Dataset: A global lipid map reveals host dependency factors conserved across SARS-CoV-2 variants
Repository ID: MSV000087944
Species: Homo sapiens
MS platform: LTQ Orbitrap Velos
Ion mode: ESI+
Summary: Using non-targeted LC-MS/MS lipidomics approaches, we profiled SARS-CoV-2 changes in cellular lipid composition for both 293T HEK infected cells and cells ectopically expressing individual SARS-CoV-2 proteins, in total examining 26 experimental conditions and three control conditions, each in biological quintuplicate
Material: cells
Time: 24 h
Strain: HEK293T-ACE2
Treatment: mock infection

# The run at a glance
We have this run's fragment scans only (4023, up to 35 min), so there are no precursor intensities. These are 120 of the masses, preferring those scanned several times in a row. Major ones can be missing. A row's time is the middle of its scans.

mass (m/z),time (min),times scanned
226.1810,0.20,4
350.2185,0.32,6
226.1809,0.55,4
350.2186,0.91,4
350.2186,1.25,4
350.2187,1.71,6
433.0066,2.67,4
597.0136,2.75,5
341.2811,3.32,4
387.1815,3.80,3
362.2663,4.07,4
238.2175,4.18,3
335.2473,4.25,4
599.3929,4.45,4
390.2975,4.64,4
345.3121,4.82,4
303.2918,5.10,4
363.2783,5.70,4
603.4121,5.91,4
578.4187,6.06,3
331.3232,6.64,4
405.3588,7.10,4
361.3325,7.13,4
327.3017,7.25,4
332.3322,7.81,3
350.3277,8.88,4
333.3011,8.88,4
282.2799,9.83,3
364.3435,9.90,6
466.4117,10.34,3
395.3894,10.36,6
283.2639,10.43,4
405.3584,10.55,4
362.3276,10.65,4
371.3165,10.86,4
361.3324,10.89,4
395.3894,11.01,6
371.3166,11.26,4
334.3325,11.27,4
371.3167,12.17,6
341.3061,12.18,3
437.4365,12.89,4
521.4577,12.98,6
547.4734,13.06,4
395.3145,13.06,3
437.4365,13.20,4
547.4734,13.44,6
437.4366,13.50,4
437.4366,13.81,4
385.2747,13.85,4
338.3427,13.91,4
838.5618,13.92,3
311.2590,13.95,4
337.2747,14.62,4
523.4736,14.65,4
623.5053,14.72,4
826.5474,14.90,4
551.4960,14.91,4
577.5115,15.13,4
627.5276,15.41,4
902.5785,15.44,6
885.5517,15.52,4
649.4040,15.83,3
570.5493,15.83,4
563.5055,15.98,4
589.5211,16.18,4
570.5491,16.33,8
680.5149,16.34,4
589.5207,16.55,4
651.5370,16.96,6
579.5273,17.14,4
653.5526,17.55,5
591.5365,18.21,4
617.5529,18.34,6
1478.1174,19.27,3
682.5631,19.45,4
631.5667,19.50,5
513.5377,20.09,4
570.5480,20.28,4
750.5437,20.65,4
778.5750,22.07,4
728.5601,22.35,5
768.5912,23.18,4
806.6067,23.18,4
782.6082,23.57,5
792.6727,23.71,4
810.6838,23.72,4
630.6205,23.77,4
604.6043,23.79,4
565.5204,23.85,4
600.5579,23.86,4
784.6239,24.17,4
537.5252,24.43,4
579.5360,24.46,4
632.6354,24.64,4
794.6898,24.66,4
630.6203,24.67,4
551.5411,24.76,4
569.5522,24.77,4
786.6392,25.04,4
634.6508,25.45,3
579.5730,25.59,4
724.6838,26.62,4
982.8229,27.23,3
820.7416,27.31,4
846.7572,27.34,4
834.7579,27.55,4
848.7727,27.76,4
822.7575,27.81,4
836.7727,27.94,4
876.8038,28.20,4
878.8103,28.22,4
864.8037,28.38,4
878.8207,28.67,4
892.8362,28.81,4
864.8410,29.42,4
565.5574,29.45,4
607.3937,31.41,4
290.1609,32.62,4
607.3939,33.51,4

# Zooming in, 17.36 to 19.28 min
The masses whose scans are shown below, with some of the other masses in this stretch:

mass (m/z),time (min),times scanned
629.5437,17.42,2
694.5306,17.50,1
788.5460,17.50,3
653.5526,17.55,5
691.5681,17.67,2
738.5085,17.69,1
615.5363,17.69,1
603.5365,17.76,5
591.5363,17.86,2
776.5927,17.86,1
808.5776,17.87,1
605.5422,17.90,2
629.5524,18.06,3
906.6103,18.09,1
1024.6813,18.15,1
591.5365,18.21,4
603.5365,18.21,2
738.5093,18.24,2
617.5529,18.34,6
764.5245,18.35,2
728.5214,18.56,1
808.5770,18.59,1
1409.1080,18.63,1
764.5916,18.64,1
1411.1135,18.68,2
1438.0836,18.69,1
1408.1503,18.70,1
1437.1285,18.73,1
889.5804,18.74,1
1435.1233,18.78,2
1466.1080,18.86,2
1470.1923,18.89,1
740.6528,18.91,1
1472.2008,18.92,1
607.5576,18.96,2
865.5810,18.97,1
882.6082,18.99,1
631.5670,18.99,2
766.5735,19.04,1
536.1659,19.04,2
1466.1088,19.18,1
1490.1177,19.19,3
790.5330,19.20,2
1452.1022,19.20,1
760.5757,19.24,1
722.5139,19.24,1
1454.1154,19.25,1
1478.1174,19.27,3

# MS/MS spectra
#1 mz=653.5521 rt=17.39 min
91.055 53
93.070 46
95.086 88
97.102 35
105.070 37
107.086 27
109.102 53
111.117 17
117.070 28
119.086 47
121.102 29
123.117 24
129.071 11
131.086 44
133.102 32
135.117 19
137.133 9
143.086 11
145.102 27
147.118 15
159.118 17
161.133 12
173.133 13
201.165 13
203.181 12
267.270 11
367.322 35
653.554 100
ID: The ion is C43H73O4+.
Fragment ions:
m/z 653.554 precursor
m/z 367.322 C23H43O3+
m/z 267.270 C18H35O+
m/z 203.181 C15H23+
m/z 201.165 C15H21+
m/z 173.133 C13H17+
m/z 161.133 C12H17+
m/z 159.118 C12H15+
m/z 147.118 C11H15+
m/z 145.102 C11H13+
m/z 143.086 C11H11+
m/z 137.133 C10H17+
m/z 135.117 C10H15+
m/z 133.102 C10H13+
m/z 131.086 C10H11+
m/z 129.071 C10H9+
m/z 123.117 C9H15+
m/z 121.102 C9H13+
m/z 119.086 C9H11+
m/z 117.070 C9H9+
m/z 111.117 C8H15+
m/z 109.102 C8H13+
m/z 107.086 C8H11+
m/z 105.070 C8H9+
m/z 97.102 C7H13+
m/z 95.086 C7H11+
m/z 93.070 C7H9+
m/z 91.055 C7H7+

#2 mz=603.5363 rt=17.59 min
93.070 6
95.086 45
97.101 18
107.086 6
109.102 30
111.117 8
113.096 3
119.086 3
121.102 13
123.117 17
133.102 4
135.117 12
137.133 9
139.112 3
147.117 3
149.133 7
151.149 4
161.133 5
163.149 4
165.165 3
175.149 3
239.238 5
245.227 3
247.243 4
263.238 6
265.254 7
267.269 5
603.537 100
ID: C39H71O4+; most likely C39H72O5 as [M+H-H2O]+. No structure assigned. Class: Glycerolipids.
Fragment ions:
m/z 603.537 precursor
m/z 267.269 C18H35O+
m/z 265.254 C18H33O+
m/z 263.238 C18H31O+
m/z 247.243 C18H31+
m/z 245.227 C18H29+
m/z 239.238 C16H31O+
m/z 175.149 C13H19+
m/z 165.165 C12H21+
m/z 163.149 C12H19+
m/z 161.133 C12H17+
m/z 151.149 C11H19+
m/z 149.133 C11H17+
m/z 147.117 C11H15+
m/z 139.112 C9H15O+
m/z 137.133 C10H17+
m/z 135.117 C10H15+
m/z 133.102 C10H13+
m/z 123.117 C9H15+
m/z 121.102 C9H13+
m/z 119.086 C9H11+
m/z 113.096 C7H13O+
m/z 111.117 C8H15+
m/z 109.102 C8H13+
m/z 107.086 C8H11+
m/z 97.101 C7H13+
m/z 95.086 C7H11+
m/z 93.070 C7H9+

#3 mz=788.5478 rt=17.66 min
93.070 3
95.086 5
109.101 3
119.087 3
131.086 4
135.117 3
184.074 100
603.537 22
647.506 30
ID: C42H79NO10P+; most likely C42H78NO10P as [M+H]+. No structure assigned. Class: Glycerophospholipids.
Fragment ions:
m/z 647.506 C36H72O7P+ loss of C6H7NO3
m/z 603.537 C39H71O4+ loss of C3H8NO6P
m/z 184.074 C5H15NO4P+
m/z 95.086 C7H11+

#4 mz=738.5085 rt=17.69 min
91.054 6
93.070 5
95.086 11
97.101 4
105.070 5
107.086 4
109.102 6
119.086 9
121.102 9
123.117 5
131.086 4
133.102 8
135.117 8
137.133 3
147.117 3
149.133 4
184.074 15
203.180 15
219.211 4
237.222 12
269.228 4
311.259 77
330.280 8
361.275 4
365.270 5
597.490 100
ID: The ion is C41H73NO8P+.
Fragment ions:
m/z 597.490 C39H65O4+ loss of C2H8NO4P
m/z 365.270 C22H37O4+
m/z 330.280 C22H36NO+
m/z 311.259 C19H35O3+
m/z 237.222 C16H29O+
m/z 219.211 C16H27+
m/z 203.180 C15H23+
m/z 184.074 C5H15NO4P+
m/z 149.133 C11H17+
m/z 135.117 C10H15+
m/z 133.102 C10H13+
m/z 123.117 C9H15+
m/z 121.102 C9H13+
m/z 119.086 C9H11+
m/z 109.102 C8H13+
m/z 107.086 C8H11+
m/z 105.070 C8H9+
m/z 97.101 C7H13+
m/z 95.086 C7H11+
m/z 93.070 C7H9+
m/z 91.054 C7H7+

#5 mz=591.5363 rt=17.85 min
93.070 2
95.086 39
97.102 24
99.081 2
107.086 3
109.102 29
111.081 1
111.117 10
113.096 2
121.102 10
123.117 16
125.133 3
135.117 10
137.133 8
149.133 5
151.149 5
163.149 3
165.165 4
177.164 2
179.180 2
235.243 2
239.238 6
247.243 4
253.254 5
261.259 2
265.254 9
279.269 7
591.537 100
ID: C38H71O4+; most likely C38H72O5 as [M+H-H2O]+. No structure assigned. Class: Glycerolipids.
Fragment ions:
m/z 591.537 precursor
m/z 279.269 C19H35O+
m/z 265.254 C18H33O+
m/z 261.259 C19H33+
m/z 253.254 C17H33O+
m/z 247.243 C18H31+
m/z 239.238 C16H31O+
m/z 235.243 C17H31+
m/z 179.180 C13H23+
m/z 177.164 C13H21+
m/z 165.165 C12H21+
m/z 163.149 C12H19+
m/z 151.149 C11H19+
m/z 149.133 C11H17+
m/z 137.133 C10H17+
m/z 135.117 C10H15+
m/z 125.133 C9H17+
m/z 123.117 C9H15+
m/z 121.102 C9H13+
m/z 113.096 C7H13O+
m/z 111.117 C8H15+
m/z 109.102 C8H13+
m/z 107.086 C8H11+
m/z 99.081 C6H11O+
m/z 97.102 C7H13+
m/z 95.086 C7H11+
m/z 93.070 C7H9+

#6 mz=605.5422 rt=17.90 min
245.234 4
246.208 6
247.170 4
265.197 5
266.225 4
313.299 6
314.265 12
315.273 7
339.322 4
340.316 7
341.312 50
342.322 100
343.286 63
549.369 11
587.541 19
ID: Tentative composition C39H71O4+. The selected precursor is its M+2 isotope peak.

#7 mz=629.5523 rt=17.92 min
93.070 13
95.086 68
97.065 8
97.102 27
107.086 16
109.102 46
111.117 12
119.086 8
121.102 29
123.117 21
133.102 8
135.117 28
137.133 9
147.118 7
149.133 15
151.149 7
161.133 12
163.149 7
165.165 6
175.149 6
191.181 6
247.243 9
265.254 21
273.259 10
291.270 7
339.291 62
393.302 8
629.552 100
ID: Tentative composition C41H73O4+.
Fragment ions:
m/z 629.552 precursor
m/z 393.302 C24H41O4+
m/z 339.291 C21H39O3+
m/z 291.270 C20H35O+
m/z 273.259 C20H33+
m/z 265.254 C18H33O+
m/z 247.243 C18H31+
m/z 191.181 C14H23+
m/z 175.149 C13H19+
m/z 165.165 C12H21+
m/z 163.149 C12H19+
m/z 161.133 C12H17+
m/z 151.149 C11H19+
m/z 149.133 C11H17+
m/z 147.118 C11H15+
m/z 137.133 C10H17+
m/z 135.117 C10H15+
m/z 133.102 C10H13+
m/z 123.117 C9H15+
m/z 121.102 C9H13+
m/z 119.086 C9H11+
m/z 111.117 C8H15+
m/z 109.102 C8H13+
m/z 107.086 C8H11+
m/z 97.102 C7H13+
m/z 97.065 C6H9O+
m/z 95.086 C7H11+
m/z 93.070 C7H9+

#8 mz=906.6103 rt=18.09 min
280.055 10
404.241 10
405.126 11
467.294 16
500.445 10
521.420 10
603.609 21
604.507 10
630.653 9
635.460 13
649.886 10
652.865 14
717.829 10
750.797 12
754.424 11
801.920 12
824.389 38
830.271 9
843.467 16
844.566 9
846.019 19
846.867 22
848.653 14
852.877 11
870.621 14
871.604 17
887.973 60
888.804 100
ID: Tentative composition C47H89NO13P+. This scan alone may not settle the call. Much of the strong signal is not assigned to this ion.

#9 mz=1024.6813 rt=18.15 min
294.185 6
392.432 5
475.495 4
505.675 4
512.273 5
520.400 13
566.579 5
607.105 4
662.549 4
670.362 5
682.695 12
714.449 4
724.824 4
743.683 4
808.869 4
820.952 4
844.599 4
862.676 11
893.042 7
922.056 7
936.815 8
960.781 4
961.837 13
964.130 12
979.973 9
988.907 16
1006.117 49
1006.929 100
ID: Tentative composition C52H98NO18+. This scan alone may not settle the call. Much of the strong signal is not assigned to this ion.

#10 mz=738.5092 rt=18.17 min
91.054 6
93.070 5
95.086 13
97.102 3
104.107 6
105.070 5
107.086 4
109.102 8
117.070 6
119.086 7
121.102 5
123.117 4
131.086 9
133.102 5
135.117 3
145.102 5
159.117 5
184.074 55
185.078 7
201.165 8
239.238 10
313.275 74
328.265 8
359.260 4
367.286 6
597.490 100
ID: The ion is C41H73NO8P+.
Fragment ions:
m/z 597.490 C39H65O4+ loss of C2H8NO4P
m/z 367.286 C22H39O4+
m/z 328.265 C22H34NO+
m/z 313.275 C19H37O3+
m/z 239.238 C16H31O+
m/z 201.165 C15H21+
m/z 184.074 C5H15NO4P+
m/z 159.117 C12H15+
m/z 145.102 C11H13+
m/z 133.102 C10H13+
m/z 131.086 C10H11+
m/z 121.102 C9H13+
m/z 119.086 C9H11+
m/z 117.070 C9H9+
m/z 109.102 C8H13+
m/z 107.086 C8H11+
m/z 105.070 C8H9+
m/z 104.107 C5H14NO+
m/z 95.086 C7H11+
m/z 93.070 C7H9+
m/z 91.054 C7H7+

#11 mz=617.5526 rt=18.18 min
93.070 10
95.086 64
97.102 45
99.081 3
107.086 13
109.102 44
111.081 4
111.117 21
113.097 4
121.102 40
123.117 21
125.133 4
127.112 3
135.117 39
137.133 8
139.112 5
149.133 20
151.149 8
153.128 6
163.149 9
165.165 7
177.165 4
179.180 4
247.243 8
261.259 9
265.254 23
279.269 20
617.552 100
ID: The ion is C40H73O4+. Class: Glycerolipids.
Fragment ions:
m/z 617.552 precursor
m/z 279.269 C19H35O+
m/z 265.254 C18H33O+
m/z 261.259 C19H33+
m/z 247.243 C18H31+
m/z 179.180 C13H23+
m/z 177.165 C13H21+
m/z 165.165 C12H21+
m/z 163.149 C12H19+
m/z 153.128 C10H17O+
m/z 151.149 C11H19+
m/z 149.133 C11H17+
m/z 139.112 C9H15O+
m/z 137.133 C10H17+
m/z 135.117 C10H15+
m/z 127.112 C8H15O+
m/z 125.133 C9H17+
m/z 123.117 C9H15+
m/z 121.102 C9H13+
m/z 113.097 C7H13O+
m/z 111.117 C8H15+
m/z 111.081 C7H11O+
m/z 109.102 C8H13+
m/z 107.086 C8H11+
m/z 99.081 C6H11O+
m/z 97.102 C7H13+
m/z 95.086 C7H11+
m/z 93.070 C7H9+

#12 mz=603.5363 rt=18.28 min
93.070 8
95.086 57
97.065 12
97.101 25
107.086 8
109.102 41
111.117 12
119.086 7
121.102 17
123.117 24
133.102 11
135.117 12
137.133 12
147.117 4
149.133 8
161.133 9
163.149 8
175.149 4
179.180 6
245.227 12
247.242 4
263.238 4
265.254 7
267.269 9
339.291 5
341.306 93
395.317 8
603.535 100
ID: Tentative composition C39H71O4+.
Fragment ions:
m/z 603.535 precursor
m/z 395.317 C24H43O4+
m/z 341.306 C21H41O3+
m/z 339.291 C21H39O3+
m/z 267.269 C18H35O+
m/z 265.254 C18H33O+
m/z 263.238 C18H31O+
m/z 247.242 C18H31+
m/z 245.227 C18H29+
m/z 179.180 C13H23+
m/z 175.149 C13H19+
m/z 163.149 C12H19+
m/z 161.133 C12H17+
m/z 149.133 C11H17+
m/z 147.117 C11H15+
m/z 137.133 C10H17+
m/z 135.117 C10H15+
m/z 133.102 C10H13+
m/z 123.117 C9H15+
m/z 121.102 C9H13+
m/z 119.086 C9H11+
m/z 111.117 C8H15+
m/z 109.102 C8H13+
m/z 107.086 C8H11+
m/z 97.101 C7H13+
m/z 97.065 C6H9O+
m/z 95.086 C7H11+
m/z 93.070 C7H9+

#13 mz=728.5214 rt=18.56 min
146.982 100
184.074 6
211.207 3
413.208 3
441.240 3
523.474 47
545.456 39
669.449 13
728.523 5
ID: C38H76NNaO8P+; most likely C38H76NO8P as [M+Na]+. No structure assigned.
Fragment ions:
m/z 728.523 precursor
m/z 669.449 C35H67NaO8P+ loss of C3H9N
m/z 146.982 C2H5NaO4P+

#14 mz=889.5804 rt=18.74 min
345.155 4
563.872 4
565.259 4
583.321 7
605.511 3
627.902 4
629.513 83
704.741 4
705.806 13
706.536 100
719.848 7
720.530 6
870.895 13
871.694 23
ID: Tentatively the lipid PI 38:3 (C47H85O13P, [M+H]+). This scan alone may not settle the call.
Fragment ions:
m/z 629.513 C40H69O5+

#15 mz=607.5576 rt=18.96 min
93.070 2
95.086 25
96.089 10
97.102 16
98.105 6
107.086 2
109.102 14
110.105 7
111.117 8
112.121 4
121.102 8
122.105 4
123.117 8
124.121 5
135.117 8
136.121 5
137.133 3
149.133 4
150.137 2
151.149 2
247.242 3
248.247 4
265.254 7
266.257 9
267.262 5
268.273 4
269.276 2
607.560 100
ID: Tentative composition C39H73O4+.

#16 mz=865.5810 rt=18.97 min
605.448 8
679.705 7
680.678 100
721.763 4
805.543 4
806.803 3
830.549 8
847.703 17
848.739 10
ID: Tentative composition C45H86O13P+. This ion alone may not settle the call. Much of the strong signal is not assigned to this ion.

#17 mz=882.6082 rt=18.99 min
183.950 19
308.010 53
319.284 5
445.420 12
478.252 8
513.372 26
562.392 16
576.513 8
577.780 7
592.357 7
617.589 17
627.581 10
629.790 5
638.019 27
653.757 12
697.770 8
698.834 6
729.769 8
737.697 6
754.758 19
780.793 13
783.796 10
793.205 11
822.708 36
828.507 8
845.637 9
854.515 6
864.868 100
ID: Tentative composition C45H89NO13P+. This ion alone may not settle the call. Much of the strong signal is not assigned to this ion.

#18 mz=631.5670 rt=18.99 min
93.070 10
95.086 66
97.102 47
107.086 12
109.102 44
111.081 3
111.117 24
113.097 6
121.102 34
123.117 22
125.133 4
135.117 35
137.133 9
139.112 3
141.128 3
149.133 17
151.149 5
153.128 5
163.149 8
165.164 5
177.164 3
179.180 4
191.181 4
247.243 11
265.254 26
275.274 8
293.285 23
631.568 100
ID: Tentative composition C41H75O4+.
Fragment ions:
m/z 631.568 precursor
m/z 293.285 C20H37O+
m/z 275.274 C20H35+
m/z 265.254 C18H33O+
m/z 247.243 C18H31+
m/z 191.181 C14H23+
m/z 179.180 C13H23+
m/z 177.164 C13H21+
m/z 165.164 C12H21+
m/z 163.149 C12H19+
m/z 153.128 C10H17O+
m/z 151.149 C11H19+
m/z 149.133 C11H17+
m/z 139.112 C9H15O+
m/z 137.133 C10H17+
m/z 135.117 C10H15+
m/z 125.133 C9H17+
m/z 123.117 C9H15+
m/z 121.102 C9H13+
m/z 113.097 C7H13O+
m/z 111.117 C8H15+
m/z 111.081 C7H11O+
m/z 109.102 C8H13+
m/z 107.086 C8H11+
m/z 97.102 C7H13+
m/z 95.086 C7H11+
m/z 93.070 C7H9+

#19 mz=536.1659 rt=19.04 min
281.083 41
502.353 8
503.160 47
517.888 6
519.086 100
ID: Reads as siloxane background ion. This scan alone may not settle the call.

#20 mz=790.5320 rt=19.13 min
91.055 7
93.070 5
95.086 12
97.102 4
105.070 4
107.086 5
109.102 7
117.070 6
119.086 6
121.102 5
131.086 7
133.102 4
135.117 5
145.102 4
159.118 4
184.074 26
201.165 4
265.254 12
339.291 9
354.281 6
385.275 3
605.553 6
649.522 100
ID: By mass alone: 135.117 C10H15+, 131.086 C10H11+, 121.102 C9H13+, 119.086 C9H11+, 117.070 C9H9+, 109.102 C8H13+, 95.086 C7H11+, 91.055 C7H7+.

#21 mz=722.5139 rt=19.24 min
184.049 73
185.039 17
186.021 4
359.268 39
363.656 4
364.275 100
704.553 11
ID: Tentative composition C41H73NO7P+. This scan alone may not settle the call.

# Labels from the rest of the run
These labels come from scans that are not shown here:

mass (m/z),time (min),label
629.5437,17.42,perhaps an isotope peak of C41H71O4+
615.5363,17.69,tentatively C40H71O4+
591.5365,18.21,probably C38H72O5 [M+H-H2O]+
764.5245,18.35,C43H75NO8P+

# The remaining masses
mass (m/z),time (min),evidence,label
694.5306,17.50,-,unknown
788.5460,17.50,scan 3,probably C42H78NO10P [M+H]+
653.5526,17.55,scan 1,C43H73O4+
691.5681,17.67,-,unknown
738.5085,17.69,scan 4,C41H73NO8P+
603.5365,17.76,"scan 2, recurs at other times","probably C39H72O5 [M+H-H2O]+ (perhaps background, or a peak's tail)"
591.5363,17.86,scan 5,probably C38H72O5 [M+H-H2O]+
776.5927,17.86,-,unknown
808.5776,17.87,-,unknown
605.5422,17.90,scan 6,perhaps an isotope peak of C39H71O4+
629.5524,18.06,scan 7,tentatively C41H73O4+
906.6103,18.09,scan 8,tentatively C47H89NO13P+ (the spectrum may be mixed)
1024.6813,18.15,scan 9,tentatively C52H98NO18+ (the spectrum may be mixed)
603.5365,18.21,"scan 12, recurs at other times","tentatively C39H71O4+ (perhaps background, or a peak's tail)"
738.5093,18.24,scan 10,C41H73NO8P+
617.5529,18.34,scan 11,C40H73O4+
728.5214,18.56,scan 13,probably C38H76NO8P [M+Na]+
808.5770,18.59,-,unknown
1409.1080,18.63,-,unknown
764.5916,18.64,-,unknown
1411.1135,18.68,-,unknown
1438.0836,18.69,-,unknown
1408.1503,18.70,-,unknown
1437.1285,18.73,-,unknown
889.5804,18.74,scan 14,"tentatively PI 38:3, C47H85O13P [M+H]+"
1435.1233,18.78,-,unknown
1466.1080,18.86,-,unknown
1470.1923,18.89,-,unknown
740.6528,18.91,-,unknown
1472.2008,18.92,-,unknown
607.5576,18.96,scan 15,perhaps an isotope peak of C39H73O4+
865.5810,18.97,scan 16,tentatively C45H86O13P+ (the spectrum may be mixed)
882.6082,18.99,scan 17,tentatively C45H89NO13P+ (the spectrum may be mixed)
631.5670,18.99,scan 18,tentatively C41H75O4+
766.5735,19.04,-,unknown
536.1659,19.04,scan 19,probably a siloxane background ion
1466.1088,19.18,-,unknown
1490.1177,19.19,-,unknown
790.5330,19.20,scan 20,unknown
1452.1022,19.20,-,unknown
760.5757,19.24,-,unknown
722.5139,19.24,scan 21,tentatively C41H73NO7P+
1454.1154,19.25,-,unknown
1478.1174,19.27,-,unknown